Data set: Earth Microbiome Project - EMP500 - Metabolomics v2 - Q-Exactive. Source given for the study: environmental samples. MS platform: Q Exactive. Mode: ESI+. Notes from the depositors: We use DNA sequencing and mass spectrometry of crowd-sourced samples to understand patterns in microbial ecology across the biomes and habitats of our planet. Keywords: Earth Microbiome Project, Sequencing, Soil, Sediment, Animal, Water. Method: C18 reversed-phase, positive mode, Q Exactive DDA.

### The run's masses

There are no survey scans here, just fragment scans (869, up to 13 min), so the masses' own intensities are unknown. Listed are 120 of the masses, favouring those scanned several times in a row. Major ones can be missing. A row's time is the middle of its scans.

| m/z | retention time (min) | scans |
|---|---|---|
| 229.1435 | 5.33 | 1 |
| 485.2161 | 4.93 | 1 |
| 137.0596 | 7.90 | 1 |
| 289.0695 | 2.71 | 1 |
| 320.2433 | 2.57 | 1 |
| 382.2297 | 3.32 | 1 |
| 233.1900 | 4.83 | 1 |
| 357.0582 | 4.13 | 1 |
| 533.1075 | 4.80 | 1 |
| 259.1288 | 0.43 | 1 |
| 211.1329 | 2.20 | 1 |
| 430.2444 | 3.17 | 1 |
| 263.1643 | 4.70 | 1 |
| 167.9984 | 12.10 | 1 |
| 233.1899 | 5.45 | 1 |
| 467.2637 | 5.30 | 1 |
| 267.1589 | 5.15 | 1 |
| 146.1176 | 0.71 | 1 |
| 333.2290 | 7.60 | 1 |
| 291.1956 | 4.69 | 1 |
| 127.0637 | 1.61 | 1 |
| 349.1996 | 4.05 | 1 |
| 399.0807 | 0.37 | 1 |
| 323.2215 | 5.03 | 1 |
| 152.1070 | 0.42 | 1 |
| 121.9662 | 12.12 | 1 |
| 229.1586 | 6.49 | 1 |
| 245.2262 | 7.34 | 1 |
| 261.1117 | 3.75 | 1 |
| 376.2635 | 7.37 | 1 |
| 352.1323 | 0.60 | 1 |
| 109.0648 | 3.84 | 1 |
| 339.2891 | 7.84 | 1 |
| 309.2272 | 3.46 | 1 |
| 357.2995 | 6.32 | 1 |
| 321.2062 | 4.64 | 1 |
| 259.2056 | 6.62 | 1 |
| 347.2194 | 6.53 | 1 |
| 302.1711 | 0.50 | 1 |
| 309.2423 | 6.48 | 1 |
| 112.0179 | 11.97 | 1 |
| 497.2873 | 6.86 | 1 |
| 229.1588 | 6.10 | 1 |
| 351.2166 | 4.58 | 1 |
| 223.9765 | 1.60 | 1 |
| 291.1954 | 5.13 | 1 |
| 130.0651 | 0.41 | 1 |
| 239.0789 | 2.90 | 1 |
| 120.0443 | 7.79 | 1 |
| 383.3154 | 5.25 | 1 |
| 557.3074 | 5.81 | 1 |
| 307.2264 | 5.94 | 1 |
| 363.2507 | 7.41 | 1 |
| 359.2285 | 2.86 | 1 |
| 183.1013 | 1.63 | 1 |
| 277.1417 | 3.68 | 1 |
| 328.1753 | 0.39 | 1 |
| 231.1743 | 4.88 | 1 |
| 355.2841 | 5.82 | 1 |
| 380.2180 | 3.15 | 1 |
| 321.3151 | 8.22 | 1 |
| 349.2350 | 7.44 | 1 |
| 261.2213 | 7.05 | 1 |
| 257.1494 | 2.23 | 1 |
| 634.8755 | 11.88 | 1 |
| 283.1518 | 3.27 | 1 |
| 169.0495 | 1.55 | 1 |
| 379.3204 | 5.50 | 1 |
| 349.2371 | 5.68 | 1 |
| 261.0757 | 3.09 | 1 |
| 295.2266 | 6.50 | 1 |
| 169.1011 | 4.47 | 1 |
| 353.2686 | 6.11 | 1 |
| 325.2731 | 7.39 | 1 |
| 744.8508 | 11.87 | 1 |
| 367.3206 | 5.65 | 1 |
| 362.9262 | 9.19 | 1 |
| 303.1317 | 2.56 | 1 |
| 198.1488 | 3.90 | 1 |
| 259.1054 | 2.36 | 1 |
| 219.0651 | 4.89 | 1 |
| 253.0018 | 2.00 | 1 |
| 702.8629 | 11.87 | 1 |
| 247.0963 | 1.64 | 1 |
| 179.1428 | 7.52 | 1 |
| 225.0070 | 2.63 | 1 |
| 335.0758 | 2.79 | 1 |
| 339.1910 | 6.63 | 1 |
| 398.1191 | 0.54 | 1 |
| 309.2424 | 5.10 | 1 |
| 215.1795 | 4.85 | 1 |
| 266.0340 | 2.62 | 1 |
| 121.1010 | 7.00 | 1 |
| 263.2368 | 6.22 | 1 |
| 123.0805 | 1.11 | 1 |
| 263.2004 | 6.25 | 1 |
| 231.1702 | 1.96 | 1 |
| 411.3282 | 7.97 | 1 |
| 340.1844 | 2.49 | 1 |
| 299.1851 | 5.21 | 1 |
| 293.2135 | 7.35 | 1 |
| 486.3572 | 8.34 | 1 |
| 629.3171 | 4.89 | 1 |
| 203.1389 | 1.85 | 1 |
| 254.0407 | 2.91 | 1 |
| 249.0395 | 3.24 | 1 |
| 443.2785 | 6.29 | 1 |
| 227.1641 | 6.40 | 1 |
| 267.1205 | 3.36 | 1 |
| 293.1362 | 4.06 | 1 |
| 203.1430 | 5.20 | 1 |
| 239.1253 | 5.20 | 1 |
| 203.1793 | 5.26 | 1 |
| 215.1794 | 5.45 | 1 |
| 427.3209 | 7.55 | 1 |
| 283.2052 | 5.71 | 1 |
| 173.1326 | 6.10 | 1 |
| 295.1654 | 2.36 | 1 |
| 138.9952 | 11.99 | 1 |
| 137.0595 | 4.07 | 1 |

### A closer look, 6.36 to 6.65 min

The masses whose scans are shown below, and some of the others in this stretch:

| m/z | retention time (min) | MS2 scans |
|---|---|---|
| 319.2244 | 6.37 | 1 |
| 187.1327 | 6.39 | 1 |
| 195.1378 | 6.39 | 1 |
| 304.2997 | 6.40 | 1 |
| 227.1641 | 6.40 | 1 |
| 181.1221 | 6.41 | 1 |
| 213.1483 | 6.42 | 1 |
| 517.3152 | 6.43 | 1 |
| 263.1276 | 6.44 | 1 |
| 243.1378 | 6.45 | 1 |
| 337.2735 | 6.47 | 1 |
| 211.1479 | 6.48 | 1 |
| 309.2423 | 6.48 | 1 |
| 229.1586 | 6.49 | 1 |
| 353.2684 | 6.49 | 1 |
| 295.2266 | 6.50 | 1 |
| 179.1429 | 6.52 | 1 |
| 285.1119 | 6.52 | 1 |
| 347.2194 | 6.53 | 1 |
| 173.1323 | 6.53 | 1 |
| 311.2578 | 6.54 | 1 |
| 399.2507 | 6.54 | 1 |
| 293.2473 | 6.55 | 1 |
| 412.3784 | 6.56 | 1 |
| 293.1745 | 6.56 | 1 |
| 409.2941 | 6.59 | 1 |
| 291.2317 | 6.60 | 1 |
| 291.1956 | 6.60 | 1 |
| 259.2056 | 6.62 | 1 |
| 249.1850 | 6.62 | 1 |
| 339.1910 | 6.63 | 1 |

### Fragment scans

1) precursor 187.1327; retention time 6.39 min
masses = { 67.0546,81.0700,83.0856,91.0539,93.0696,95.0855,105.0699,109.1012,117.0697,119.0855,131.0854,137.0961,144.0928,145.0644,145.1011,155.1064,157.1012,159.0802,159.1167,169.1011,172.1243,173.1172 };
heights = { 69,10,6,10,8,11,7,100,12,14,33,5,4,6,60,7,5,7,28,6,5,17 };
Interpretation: Ion C10H19O3+, likely [M+H]+ of C10H18O3; structure open.
Fragment ions: 173.1172 C9H17O3+ loss of CH2 | 155.1064 C9H15O2+ loss of CH4O | 137.0961 C9H13O+ | 119.0855 C9H11+ | 117.0697 C9H9+ | 109.1012 C8H13+ loss of C2H6O3 | 105.0699 C8H9+ | 95.0855 C7H11+ loss of C3H8O3 | 93.0696 C7H9+ | 91.0539 C7H7+ | 83.0856 C6H11+ | 81.0700 C6H9+ | 67.0546 C5H7+
Ranked candidates for C10H18O3 [M+H]+: Methyl 9-oxononanoate, COC(=O)CCCCCCCC=O 0.21 | not listed 0.79

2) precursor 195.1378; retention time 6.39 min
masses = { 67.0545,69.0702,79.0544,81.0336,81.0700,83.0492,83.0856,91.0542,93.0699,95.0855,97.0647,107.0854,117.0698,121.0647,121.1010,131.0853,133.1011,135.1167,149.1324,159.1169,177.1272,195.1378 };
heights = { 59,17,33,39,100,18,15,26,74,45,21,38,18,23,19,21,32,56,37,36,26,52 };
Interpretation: The ion is C12H19O2+.
Fragment ions: 195.1378 C12H19O2+ precursor | 177.1272 C12H17O+ loss of H2O | 159.1169 C12H15+ loss of 2 H2O | 149.1324 C11H17+ loss of CH2O2 | 135.1167 C10H15+ loss of C2H4O2 | 131.0853 C10H11+ | 121.0647 C8H9O+ loss of C4H10O | 117.0698 C9H9+ | 107.0854 C8H11+ loss of C4H8O2 | 97.0647 C6H9O+ loss of C6H10O | 95.0855 C7H11+ | 93.0699 C7H9+ | 91.0542 C7H7+ | 83.0856 C6H11+ | 83.0492 C5H7O+ | 81.0700 C6H9+ | 81.0336 C5H5O+ | 79.0544 C6H7+ | 69.0702 C5H9+ | 67.0545 C5H7+

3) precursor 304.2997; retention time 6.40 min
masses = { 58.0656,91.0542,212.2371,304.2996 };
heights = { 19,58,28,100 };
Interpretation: [M]+ of C21H38N: Benzododecinium, CCCCCCCCCCCC[N+](C)(C)Cc1ccccc1, or an isomer much like it.
Fragment ions: 304.2996 C21H38N+ precursor | 212.2371 C14H30N+ loss of C7H8 | 91.0542 C7H7+ | 58.0656 C3H8N+

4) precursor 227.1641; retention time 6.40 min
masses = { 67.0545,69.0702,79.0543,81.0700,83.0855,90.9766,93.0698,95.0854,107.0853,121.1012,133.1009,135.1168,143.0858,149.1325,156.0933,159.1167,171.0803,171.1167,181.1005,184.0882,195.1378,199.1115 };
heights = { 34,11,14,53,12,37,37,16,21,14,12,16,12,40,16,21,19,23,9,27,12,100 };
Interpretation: Ion C13H23O3+, likely [M+H]+ of C13H22O3; structure open.
Fragment ions: 195.1378 C12H19O2+ loss of CH4O | 159.1167 C12H15+ | 149.1325 C11H17+ loss of C2H6O3 | 143.0858 C11H11+ | 135.1168 C10H15+ loss of C3H8O3 | 107.0853 C8H11+ | 95.0854 C7H11+ | 93.0698 C7H9+ | 83.0855 C6H11+ | 81.0700 C6H9+ | 79.0543 C6H7+ | 69.0702 C5H9+ | 67.0545 C5H7+

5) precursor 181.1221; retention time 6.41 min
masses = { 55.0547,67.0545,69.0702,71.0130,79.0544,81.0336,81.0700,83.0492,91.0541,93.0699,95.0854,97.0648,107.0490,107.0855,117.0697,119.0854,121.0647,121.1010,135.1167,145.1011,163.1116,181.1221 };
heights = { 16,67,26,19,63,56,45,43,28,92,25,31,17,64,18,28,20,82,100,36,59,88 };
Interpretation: The ion is C11H17O2+.
Fragment ions: 181.1221 C11H17O2+ precursor | 163.1116 C11H15O+ loss of H2O | 145.1011 C11H13+ loss of 2 H2O | 135.1167 C10H15+ loss of CH2O2 | 121.0647 C8H9O+ loss of C3H8O | 119.0854 C9H11+ loss of C2H6O2 | 117.0697 C9H9+ | 107.0855 C8H11+ loss of C3H6O2 | 107.0490 C7H7O+ loss of C4H10O | 97.0648 C6H9O+ loss of C5H8O | 95.0854 C7H11+ loss of C4H6O2 | 93.0699 C7H9+ loss of C4H8O2 | 91.0541 C7H7+ loss of C4H10O2 | 83.0492 C5H7O+ loss of C6H10O | 81.0700 C6H9+ | 81.0336 C5H5O+ | 79.0544 C6H7+ | 71.0130 C3H3O2+ | 69.0702 C5H9+ | 67.0545 C5H7+ | 55.0547 C4H7+

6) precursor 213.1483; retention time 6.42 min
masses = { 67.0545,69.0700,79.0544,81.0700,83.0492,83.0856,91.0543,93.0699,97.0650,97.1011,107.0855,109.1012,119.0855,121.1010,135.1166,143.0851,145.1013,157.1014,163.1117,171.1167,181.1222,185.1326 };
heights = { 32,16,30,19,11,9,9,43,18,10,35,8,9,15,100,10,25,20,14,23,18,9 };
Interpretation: Ion C12H21O3+, likely [M+H-H2O]+ of C12H22O4; structure open. A better scan would help confirm this.
Fragment ions: 181.1222 C11H17O2+ loss of CH4O | 163.1117 C11H15O+ | 145.1013 C11H13+ | 143.0851 C11H11+ | 135.1166 C10H15+ loss of C2H6O3 | 119.0855 C9H11+ | 109.1012 C8H13+ | 107.0855 C8H11+ | 97.1011 C7H13+ | 97.0650 C6H9O+ | 93.0699 C7H9+ | 91.0543 C7H7+ | 83.0856 C6H11+ | 83.0492 C5H7O+ | 81.0700 C6H9+ | 79.0544 C6H7+ | 69.0700 C5H9+ | 67.0545 C5H7+
Ranked candidates for C12H22O4 [M+H-H2O]+: 11-methoxy-11-oxoundecanoic acid, COC(=O)CCCCCCCCCC(=O)O 0.17 | Dodecanedioic acid, O=C(O)CCCCCCCCCCC(=O)O 0.06 | not listed 0.77

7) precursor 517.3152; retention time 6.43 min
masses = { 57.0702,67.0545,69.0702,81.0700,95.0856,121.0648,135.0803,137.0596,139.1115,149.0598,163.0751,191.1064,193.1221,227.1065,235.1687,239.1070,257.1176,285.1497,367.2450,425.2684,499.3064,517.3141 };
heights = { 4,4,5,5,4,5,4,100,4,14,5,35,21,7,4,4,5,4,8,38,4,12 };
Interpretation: The ion is C30H45O7+.
Fragment ions: 517.3141 C30H45O7+ precursor | 425.2684 C27H37O4+ loss of C3H8O3 | 257.1176 C16H17O3+ | 239.1070 C16H15O2+ | 227.1065 C15H15O2+ | 193.1221 C12H17O2+ | 191.1064 C12H15O2+ | 163.0751 C10H11O2+ | 149.0598 C9H9O2+ | 139.1115 C9H15O+ | 137.0596 C8H9O2+ | 135.0803 C9H11O+ | 121.0648 C8H9O+ | 81.0700 C6H9+ | 69.0702 C5H9+

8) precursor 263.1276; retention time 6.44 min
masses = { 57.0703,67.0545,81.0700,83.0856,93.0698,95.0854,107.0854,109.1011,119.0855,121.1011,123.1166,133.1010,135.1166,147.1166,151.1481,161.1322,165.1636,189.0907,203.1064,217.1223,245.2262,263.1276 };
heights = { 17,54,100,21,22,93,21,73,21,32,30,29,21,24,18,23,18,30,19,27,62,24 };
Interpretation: The ion is C15H19O4+.
Fragment ions: 263.1276 C15H19O4+ precursor | 217.1223 C14H17O2+ loss of CH2O2 | 203.1064 C13H15O2+ loss of C2H4O2 | 189.0907 C12H13O2+ loss of C3H6O2 | 161.1322 C12H17+ | 147.1166 C11H15+ | 135.1166 C10H15+ | 123.1166 C9H15+ | 119.0855 C9H11+ | 109.1011 C8H13+ | 107.0854 C8H11+ | 95.0854 C7H11+ | 93.0698 C7H9+ | 83.0856 C6H11+ | 81.0700 C6H9+ | 67.0545 C5H7+ | 57.0703 C4H9+

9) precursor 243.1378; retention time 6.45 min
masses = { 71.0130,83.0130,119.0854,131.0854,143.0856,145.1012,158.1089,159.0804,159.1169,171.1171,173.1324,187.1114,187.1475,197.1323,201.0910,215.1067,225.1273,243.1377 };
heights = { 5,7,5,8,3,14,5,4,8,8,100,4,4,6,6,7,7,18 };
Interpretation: The ion is C16H19O2+.
Fragment ions: 243.1377 C16H19O2+ precursor | 225.1273 C16H17O+ loss of H2O | 215.1067 C14H15O2+ loss of C2H4 | 201.0910 C13H13O2+ loss of C3H6 | 197.1323 C15H17+ loss of CH2O2 | 173.1324 C13H17+ loss of C3H2O2 | 171.1171 C13H15+ loss of C3H4O2 | 159.1169 C12H15+ loss of C4H4O2 | 159.0804 C11H11O+ loss of C5H8O | 145.1012 C11H13+ loss of C5H6O2 | 131.0854 C10H11+ | 119.0854 C9H11+ | 83.0130 C4H3O2+ | 71.0130 C3H3O2+

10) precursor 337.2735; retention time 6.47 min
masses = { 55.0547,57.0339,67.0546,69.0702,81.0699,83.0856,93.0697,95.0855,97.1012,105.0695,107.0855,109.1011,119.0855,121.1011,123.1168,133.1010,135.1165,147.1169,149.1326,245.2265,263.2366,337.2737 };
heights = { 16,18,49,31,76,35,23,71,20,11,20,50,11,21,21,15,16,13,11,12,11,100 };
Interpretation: A weak lead: MG 18:2, C21H38O4, [M+H-H2O]+.
Fragment ions: 337.2737 C21H37O3+ precursor | 263.2366 C18H31O+ loss of C3H6O2 | 245.2265 C18H29+ loss of C3H8O3 | 149.1326 C11H17+ | 147.1169 C11H15+ | 135.1165 C10H15+ | 123.1168 C9H15+ | 119.0855 C9H11+ | 109.1011 C8H13+ | 107.0855 C8H11+ | 105.0695 C8H9+ | 97.1012 C7H13+ | 95.0855 C7H11+ | 93.0697 C7H9+ | 83.0856 C6H11+ | 81.0699 C6H9+ | 69.0702 C5H9+ | 67.0546 C5H7+ | 57.0339 C3H5O+ | 55.0547 C4H7+

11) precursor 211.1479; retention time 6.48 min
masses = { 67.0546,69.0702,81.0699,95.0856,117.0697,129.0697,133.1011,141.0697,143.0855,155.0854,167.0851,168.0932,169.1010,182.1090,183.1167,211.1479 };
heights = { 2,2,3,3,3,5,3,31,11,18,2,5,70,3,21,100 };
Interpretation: The ion is C16H19+.
Fragment ions: 211.1479 C16H19+ precursor | 183.1167 C14H15+ loss of C2H4 | 169.1010 C13H13+ loss of C3H6 | 155.0854 C12H11+ loss of C4H8 | 143.0855 C11H11+ loss of C5H8 | 141.0697 C11H9+ loss of C5H10 | 129.0697 C10H9+ loss of C6H10 | 117.0697 C9H9+ loss of C7H10 | 95.0856 C7H11+ | 81.0699 C6H9+

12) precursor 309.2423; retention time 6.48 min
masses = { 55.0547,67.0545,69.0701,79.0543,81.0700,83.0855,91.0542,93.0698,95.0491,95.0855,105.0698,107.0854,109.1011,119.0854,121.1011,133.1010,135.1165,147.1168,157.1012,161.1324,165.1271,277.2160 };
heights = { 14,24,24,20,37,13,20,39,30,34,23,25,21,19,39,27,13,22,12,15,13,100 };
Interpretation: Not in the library, but it fragments like FA 18:3;O offset by +14.0157 = +CH2. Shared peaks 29, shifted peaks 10. That gives C19H32O3 ([M+H]+). Reads as one more CH2 (methylated form or homolog). The formula is firmer than the structure.
Fragment ions: 277.2160 C18H29O2+ loss of CH4O | 165.1271 C11H17O+ | 161.1324 C12H17+ | 157.1012 C12H13+ | 147.1168 C11H15+ | 135.1165 C10H15+ | 119.0854 C9H11+ | 109.1011 C8H13+ | 107.0854 C8H11+ | 105.0698 C8H9+ | 95.0855 C7H11+ | 95.0491 C6H7O+ | 93.0698 C7H9+ | 91.0542 C7H7+ | 83.0855 C6H11+ | 81.0700 C6H9+ | 79.0543 C6H7+ | 69.0701 C5H9+ | 67.0545 C5H7+ | 55.0547 C4H7+

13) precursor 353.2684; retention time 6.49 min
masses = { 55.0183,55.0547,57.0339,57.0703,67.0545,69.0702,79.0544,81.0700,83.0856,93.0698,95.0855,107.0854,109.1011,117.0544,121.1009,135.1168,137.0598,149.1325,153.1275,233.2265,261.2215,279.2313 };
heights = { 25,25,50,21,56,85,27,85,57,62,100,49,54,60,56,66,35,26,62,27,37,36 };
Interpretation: [M+H]+ of C21H36O4. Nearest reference: MG 18:3; the fit is partial.
Fragment ions: 261.2215 C18H29O+ loss of C3H8O3 | 233.2265 C17H29+ | 149.1325 C11H17+ | 135.1168 C10H15+ | 109.1011 C8H13+ | 107.0854 C8H11+ | 95.0855 C7H11+ | 93.0698 C7H9+ | 83.0856 C6H11+ | 81.0700 C6H9+ | 79.0544 C6H7+ | 69.0702 C5H9+ | 67.0545 C5H7+ | 57.0703 C4H9+ | 57.0339 C3H5O+ | 55.0547 C4H7+

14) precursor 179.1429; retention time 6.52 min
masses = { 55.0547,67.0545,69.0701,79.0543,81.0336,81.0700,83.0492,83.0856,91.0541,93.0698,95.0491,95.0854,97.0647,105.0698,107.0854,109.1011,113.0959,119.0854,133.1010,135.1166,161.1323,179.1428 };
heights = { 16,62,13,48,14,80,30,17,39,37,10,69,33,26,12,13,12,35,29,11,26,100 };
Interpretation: The ion is C12H19O+.
Fragment ions: 179.1428 C12H19O+ precursor | 161.1323 C12H17+ loss of H2O | 135.1166 C10H15+ loss of C2H4O | 119.0854 C9H11+ loss of C3H8O | 113.0959 C7H13O+ loss of C5H6 | 109.1011 C8H13+ loss of C4H6O | 107.0854 C8H11+ loss of C4H8O | 105.0698 C8H9+ loss of C4H10O | 97.0647 C6H9O+ loss of C6H10 | 95.0854 C7H11+ loss of C5H8O | 95.0491 C6H7O+ loss of C6H12 | 93.0698 C7H9+ loss of C5H10O | 91.0541 C7H7+ loss of C5H12O | 83.0856 C6H11+ loss of C6H8O | 83.0492 C5H7O+ loss of C7H12 | 81.0700 C6H9+ loss of C6H10O | 81.0336 C5H5O+ loss of C7H14 | 79.0543 C6H7+ | 69.0701 C5H9+ | 67.0545 C5H7+ | 55.0547 C4H7+

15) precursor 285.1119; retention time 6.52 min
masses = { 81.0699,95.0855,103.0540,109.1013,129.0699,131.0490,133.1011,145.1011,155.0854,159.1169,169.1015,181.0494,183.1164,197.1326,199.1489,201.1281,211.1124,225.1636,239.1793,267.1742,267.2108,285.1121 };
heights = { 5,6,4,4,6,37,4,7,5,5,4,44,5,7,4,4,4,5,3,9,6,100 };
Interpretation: Ion C17H17O4+, likely [M+H]+ of C17H16O4; structure open.
Fragment ions: 285.1121 C17H17O4+ precursor | 211.1124 C15H15O+ loss of C2H2O3 | 201.1281 C14H17O+ loss of C3O3 | 197.1326 C15H17+ loss of C2O4 | 183.1164 C14H15+ | 181.0494 C9H9O4+ | 169.1015 C13H13+ | 155.0854 C12H11+ | 145.1011 C11H13+ | 131.0490 C9H7O+ | 129.0699 C10H9+ | 103.0540 C8H7+ | 95.0855 C7H11+ | 81.0699 C6H9+

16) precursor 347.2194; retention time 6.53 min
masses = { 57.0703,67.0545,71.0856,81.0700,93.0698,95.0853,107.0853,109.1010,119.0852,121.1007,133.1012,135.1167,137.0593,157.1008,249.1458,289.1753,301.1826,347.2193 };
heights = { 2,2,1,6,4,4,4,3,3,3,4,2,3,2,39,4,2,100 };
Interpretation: Ion C19H32NaO4+, likely [M+Na]+ of C19H32O4; structure open. A better scan would help confirm this.
Fragment ions: 347.2193 C19H32NaO4+ precursor | 249.1458 C13H22NaO3+ loss of C6H10O | 157.1008 C12H13+ | 137.0593 C8H9O2+ | 135.1167 C10H15+ | 119.0852 C9H11+ | 109.1010 C8H13+ | 107.0853 C8H11+ | 95.0853 C7H11+ | 93.0698 C7H9+ | 81.0700 C6H9+ | 67.0545 C5H7+ | 57.0703 C4H9+

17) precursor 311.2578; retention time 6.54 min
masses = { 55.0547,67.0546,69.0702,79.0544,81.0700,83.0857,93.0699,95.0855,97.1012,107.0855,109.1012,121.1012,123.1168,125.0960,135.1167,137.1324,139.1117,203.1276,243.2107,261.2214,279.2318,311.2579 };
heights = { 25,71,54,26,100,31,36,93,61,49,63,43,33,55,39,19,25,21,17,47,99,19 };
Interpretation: The ion is C19H35O3+.
Fragment ions: 311.2579 C19H35O3+ precursor | 279.2318 C18H31O2+ loss of CH4O | 261.2214 C18H29O+ | 243.2107 C18H27+ | 139.1117 C9H15O+ | 137.1324 C10H17+ | 135.1167 C10H15+ | 125.0960 C8H13O+ | 123.1168 C9H15+ | 109.1012 C8H13+ | 107.0855 C8H11+ | 97.1012 C7H13+ | 95.0855 C7H11+ | 93.0699 C7H9+ | 83.0857 C6H11+ | 81.0700 C6H9+ | 79.0544 C6H7+ | 69.0702 C5H9+ | 67.0546 C5H7+ | 55.0547 C4H7+

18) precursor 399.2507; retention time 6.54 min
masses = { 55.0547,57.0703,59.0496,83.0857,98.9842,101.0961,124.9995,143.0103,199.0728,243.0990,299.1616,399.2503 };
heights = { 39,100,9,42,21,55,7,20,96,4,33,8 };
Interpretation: C18H39O7P, seen as [M+H]+; assigned to Tri(butoxyethyl)phosphate, CCCCOCCOP(=O)(OCCOCCCC)OCCOCCCC.
Fragment ions: 399.2503 C18H40O7P+ precursor | 299.1616 C12H28O6P+ from *OP(=O)(OCCOCCCC)OCCOCCCC | 199.0728 C6H16O5P+ | 143.0103 C2H8O5P+ | 124.9995 C2H6O4P+ | 101.0961 C6H13O+ from *CCOCCCC | 98.9842 H4O4P+ | 83.0857 C6H11+ | 59.0496 C3H7O+ | 57.0703 C4H9+ from *CCCC | 55.0547 C4H7+
Ranked candidates for C18H39O7P [M+H]+: Tri(butoxyethyl)phosphate, CCCCOCCOP(=O)(OCCOCCCC)OCCOCCCC 0.97 | not listed 0.03

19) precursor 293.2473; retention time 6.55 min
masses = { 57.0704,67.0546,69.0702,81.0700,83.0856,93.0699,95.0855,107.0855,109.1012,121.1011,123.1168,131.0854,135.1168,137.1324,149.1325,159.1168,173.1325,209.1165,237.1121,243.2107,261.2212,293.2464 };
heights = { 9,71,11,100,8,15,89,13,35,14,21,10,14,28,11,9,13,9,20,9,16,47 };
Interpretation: A weak lead: FA 18:3 methyl ester, C19H32O2, [M+H]+.
Fragment ions: 293.2464 C19H33O2+ precursor | 261.2212 C18H29O+ loss of CH4O | 243.2107 C18H27+ | 159.1168 C12H15+ | 149.1325 C11H17+ | 137.1324 C10H17+ | 135.1168 C10H15+ | 131.0854 C10H11+ | 123.1168 C9H15+ | 109.1012 C8H13+ | 107.0855 C8H11+ | 95.0855 C7H11+ | 93.0699 C7H9+ | 83.0856 C6H11+ | 81.0700 C6H9+ | 69.0702 C5H9+ | 67.0546 C5H7+ | 57.0704 C4H9+

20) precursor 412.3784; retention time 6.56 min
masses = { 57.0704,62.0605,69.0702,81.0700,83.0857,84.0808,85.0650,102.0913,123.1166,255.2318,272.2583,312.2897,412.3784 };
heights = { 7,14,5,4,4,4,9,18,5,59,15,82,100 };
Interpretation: Ion C25H50NO3+, likely [M+H]+ of C25H49NO3; structure open.
Fragment ions: 412.3784 C25H50NO3+ precursor | 312.2897 C19H38NO2+ | 272.2583 C16H34NO2+ | 255.2318 C16H31O2+ | 123.1166 C9H15+ | 102.0913 C5H12NO+ | 85.0650 C5H9O+ | 84.0808 C5H10N+ | 83.0857 C6H11+ | 81.0700 C6H9+ | 69.0702 C5H9+ | 62.0605 C2H8NO+ | 57.0704 C4H9+
Ranked candidates for C25H49NO3 [M+H]+: CCCCCCCCCCCCCC(=O)OCCN1C(C)(C)CC(O)CC1(C)C (in silico) 0.18 | not listed 0.82

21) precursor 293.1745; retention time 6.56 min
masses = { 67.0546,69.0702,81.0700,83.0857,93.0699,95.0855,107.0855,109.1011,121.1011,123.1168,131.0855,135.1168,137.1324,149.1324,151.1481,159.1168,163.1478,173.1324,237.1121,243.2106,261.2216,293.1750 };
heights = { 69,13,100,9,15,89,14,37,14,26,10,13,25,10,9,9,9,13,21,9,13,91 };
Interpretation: Ion C17H25O4+, likely [M+H]+ of C17H24O4; structure open. A better scan would help confirm this.
Fragment ions: 293.1750 C17H25O4+ precursor | 237.1121 C13H17O4+ loss of C4H8 | 173.1324 C13H17+ | 163.1478 C12H19+ | 159.1168 C12H15+ | 151.1481 C11H19+ | 149.1324 C11H17+ | 137.1324 C10H17+ | 135.1168 C10H15+ | 131.0855 C10H11+ | 123.1168 C9H15+ | 109.1011 C8H13+ | 107.0855 C8H11+ | 95.0855 C7H11+ | 93.0699 C7H9+ | 83.0857 C6H11+ | 81.0700 C6H9+ | 69.0702 C5H9+ | 67.0546 C5H7+

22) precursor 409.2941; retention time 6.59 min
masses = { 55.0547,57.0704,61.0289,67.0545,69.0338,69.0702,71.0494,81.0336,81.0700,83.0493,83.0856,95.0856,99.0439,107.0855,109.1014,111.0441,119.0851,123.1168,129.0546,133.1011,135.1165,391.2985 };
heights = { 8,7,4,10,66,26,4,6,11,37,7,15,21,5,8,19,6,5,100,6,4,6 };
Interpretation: Ion formula probably C24H41O5+. Another ion of the same compound would help confirm this.
Fragment ions: 135.1165 C10H15+ | 129.0546 C6H9O3+ | 123.1168 C9H15+ | 119.0851 C9H11+ | 111.0441 C6H7O2+ | 109.1014 C8H13+ | 107.0855 C8H11+ | 99.0439 C5H7O2+ | 95.0856 C7H11+ | 83.0856 C6H11+ | 83.0493 C5H7O+ | 81.0700 C6H9+ | 81.0336 C5H5O+ | 71.0494 C4H7O+ | 69.0702 C5H9+ | 69.0338 C4H5O+ | 67.0545 C5H7+ | 61.0289 C2H5O2+ | 57.0704 C4H9+ | 55.0547 C4H7+

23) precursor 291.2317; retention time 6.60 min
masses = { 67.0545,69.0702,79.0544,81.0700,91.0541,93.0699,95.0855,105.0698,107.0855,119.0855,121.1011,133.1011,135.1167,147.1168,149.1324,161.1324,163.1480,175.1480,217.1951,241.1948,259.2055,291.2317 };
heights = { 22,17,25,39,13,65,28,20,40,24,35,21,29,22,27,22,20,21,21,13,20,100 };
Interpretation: The ion is C19H31O2+. Likely class: Fatty Acyls.
Fragment ions: 291.2317 C19H31O2+ precursor | 259.2055 C18H27O+ loss of CH4O | 241.1948 C18H25+ | 217.1951 C16H25+ loss of C3H6O2 | 175.1480 C13H19+ | 163.1480 C12H19+ | 161.1324 C12H17+ | 149.1324 C11H17+ | 147.1168 C11H15+ | 135.1167 C10H15+ | 119.0855 C9H11+ | 107.0855 C8H11+ | 105.0698 C8H9+ | 95.0855 C7H11+ | 93.0699 C7H9+ | 91.0541 C7H7+ | 81.0700 C6H9+ | 79.0544 C6H7+ | 69.0702 C5H9+ | 67.0545 C5H7+

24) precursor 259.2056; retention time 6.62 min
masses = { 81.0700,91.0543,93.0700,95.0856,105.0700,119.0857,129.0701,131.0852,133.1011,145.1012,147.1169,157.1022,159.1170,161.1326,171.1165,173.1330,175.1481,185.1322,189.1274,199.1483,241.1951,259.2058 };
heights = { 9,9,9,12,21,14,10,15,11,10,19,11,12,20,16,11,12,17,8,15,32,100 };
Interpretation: The ion is C18H27O+.
Fragment ions: 259.2058 C18H27O+ precursor | 241.1951 C18H25+ loss of H2O | 199.1483 C15H19+ loss of C3H8O | 189.1274 C13H17O+ loss of C5H10 | 185.1322 C14H17+ loss of C4H10O | 175.1481 C13H19+ loss of C5H8O | 173.1330 C13H17+ loss of C5H10O | 171.1165 C13H15+ loss of C5H12O | 161.1326 C12H17+ loss of C6H10O | 159.1170 C12H15+ | 147.1169 C11H15+ | 145.1012 C11H13+ | 131.0852 C10H11+ | 129.0701 C10H9+ | 119.0857 C9H11+ | 105.0700 C8H9+ | 95.0856 C7H11+ | 93.0700 C7H9+ | 91.0543 C7H7+ | 81.0700 C6H9+

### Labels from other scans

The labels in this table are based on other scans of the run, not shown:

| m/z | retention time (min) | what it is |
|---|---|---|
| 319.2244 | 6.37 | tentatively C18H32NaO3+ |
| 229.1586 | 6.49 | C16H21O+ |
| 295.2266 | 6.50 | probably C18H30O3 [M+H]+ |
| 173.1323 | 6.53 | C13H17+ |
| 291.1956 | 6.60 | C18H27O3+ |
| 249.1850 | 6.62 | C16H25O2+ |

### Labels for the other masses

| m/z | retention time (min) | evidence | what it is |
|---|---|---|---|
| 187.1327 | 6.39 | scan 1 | probably C10H18O3 [M+H]+ |
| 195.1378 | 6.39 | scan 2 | C12H19O2+ |
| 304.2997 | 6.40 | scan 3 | Benzododecinium or an isomer, C21H38N [M]+, usually a lab contaminant |
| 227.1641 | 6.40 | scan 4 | probably C13H22O3 [M+H]+ |
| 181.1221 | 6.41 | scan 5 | C11H17O2+ |
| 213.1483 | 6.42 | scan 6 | probably C12H22O4 [M+H-H2O]+ |
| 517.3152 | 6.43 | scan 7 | C30H45O7+ |
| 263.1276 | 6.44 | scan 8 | C15H19O4+ |
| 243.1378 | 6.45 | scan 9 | C16H19O2+ |
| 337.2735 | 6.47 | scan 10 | tentatively MG 18:2, C21H38O4 [M+H-H2O]+ |
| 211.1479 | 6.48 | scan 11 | C16H19+ |
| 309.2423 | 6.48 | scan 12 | probably C19H32O3 [M+H]+ |
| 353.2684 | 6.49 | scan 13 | tentatively MG 18:3 or an isomer, C21H36O4 [M+H]+ |
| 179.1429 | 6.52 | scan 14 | C12H19O+ |
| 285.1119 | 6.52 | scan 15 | probably C17H16O4 [M+H]+ |
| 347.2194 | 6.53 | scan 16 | probably C19H32O4 [M+Na]+ |
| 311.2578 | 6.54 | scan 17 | C19H35O3+ |
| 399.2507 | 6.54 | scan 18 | Tri(butoxyethyl)phosphate, C18H39O7P [M+H]+, usually a lab contaminant |
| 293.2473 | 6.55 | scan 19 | tentatively FA 18:3 methyl ester, C19H32O2 [M+H]+ |
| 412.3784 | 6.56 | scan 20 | probably C25H49NO3 [M+H]+ |
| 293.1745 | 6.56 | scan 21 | probably C17H24O4 [M+H]+ |
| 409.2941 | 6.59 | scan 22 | tentatively C24H41O5+ |
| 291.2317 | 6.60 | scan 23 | C19H31O2+ |
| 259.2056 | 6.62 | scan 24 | C18H27O+ |
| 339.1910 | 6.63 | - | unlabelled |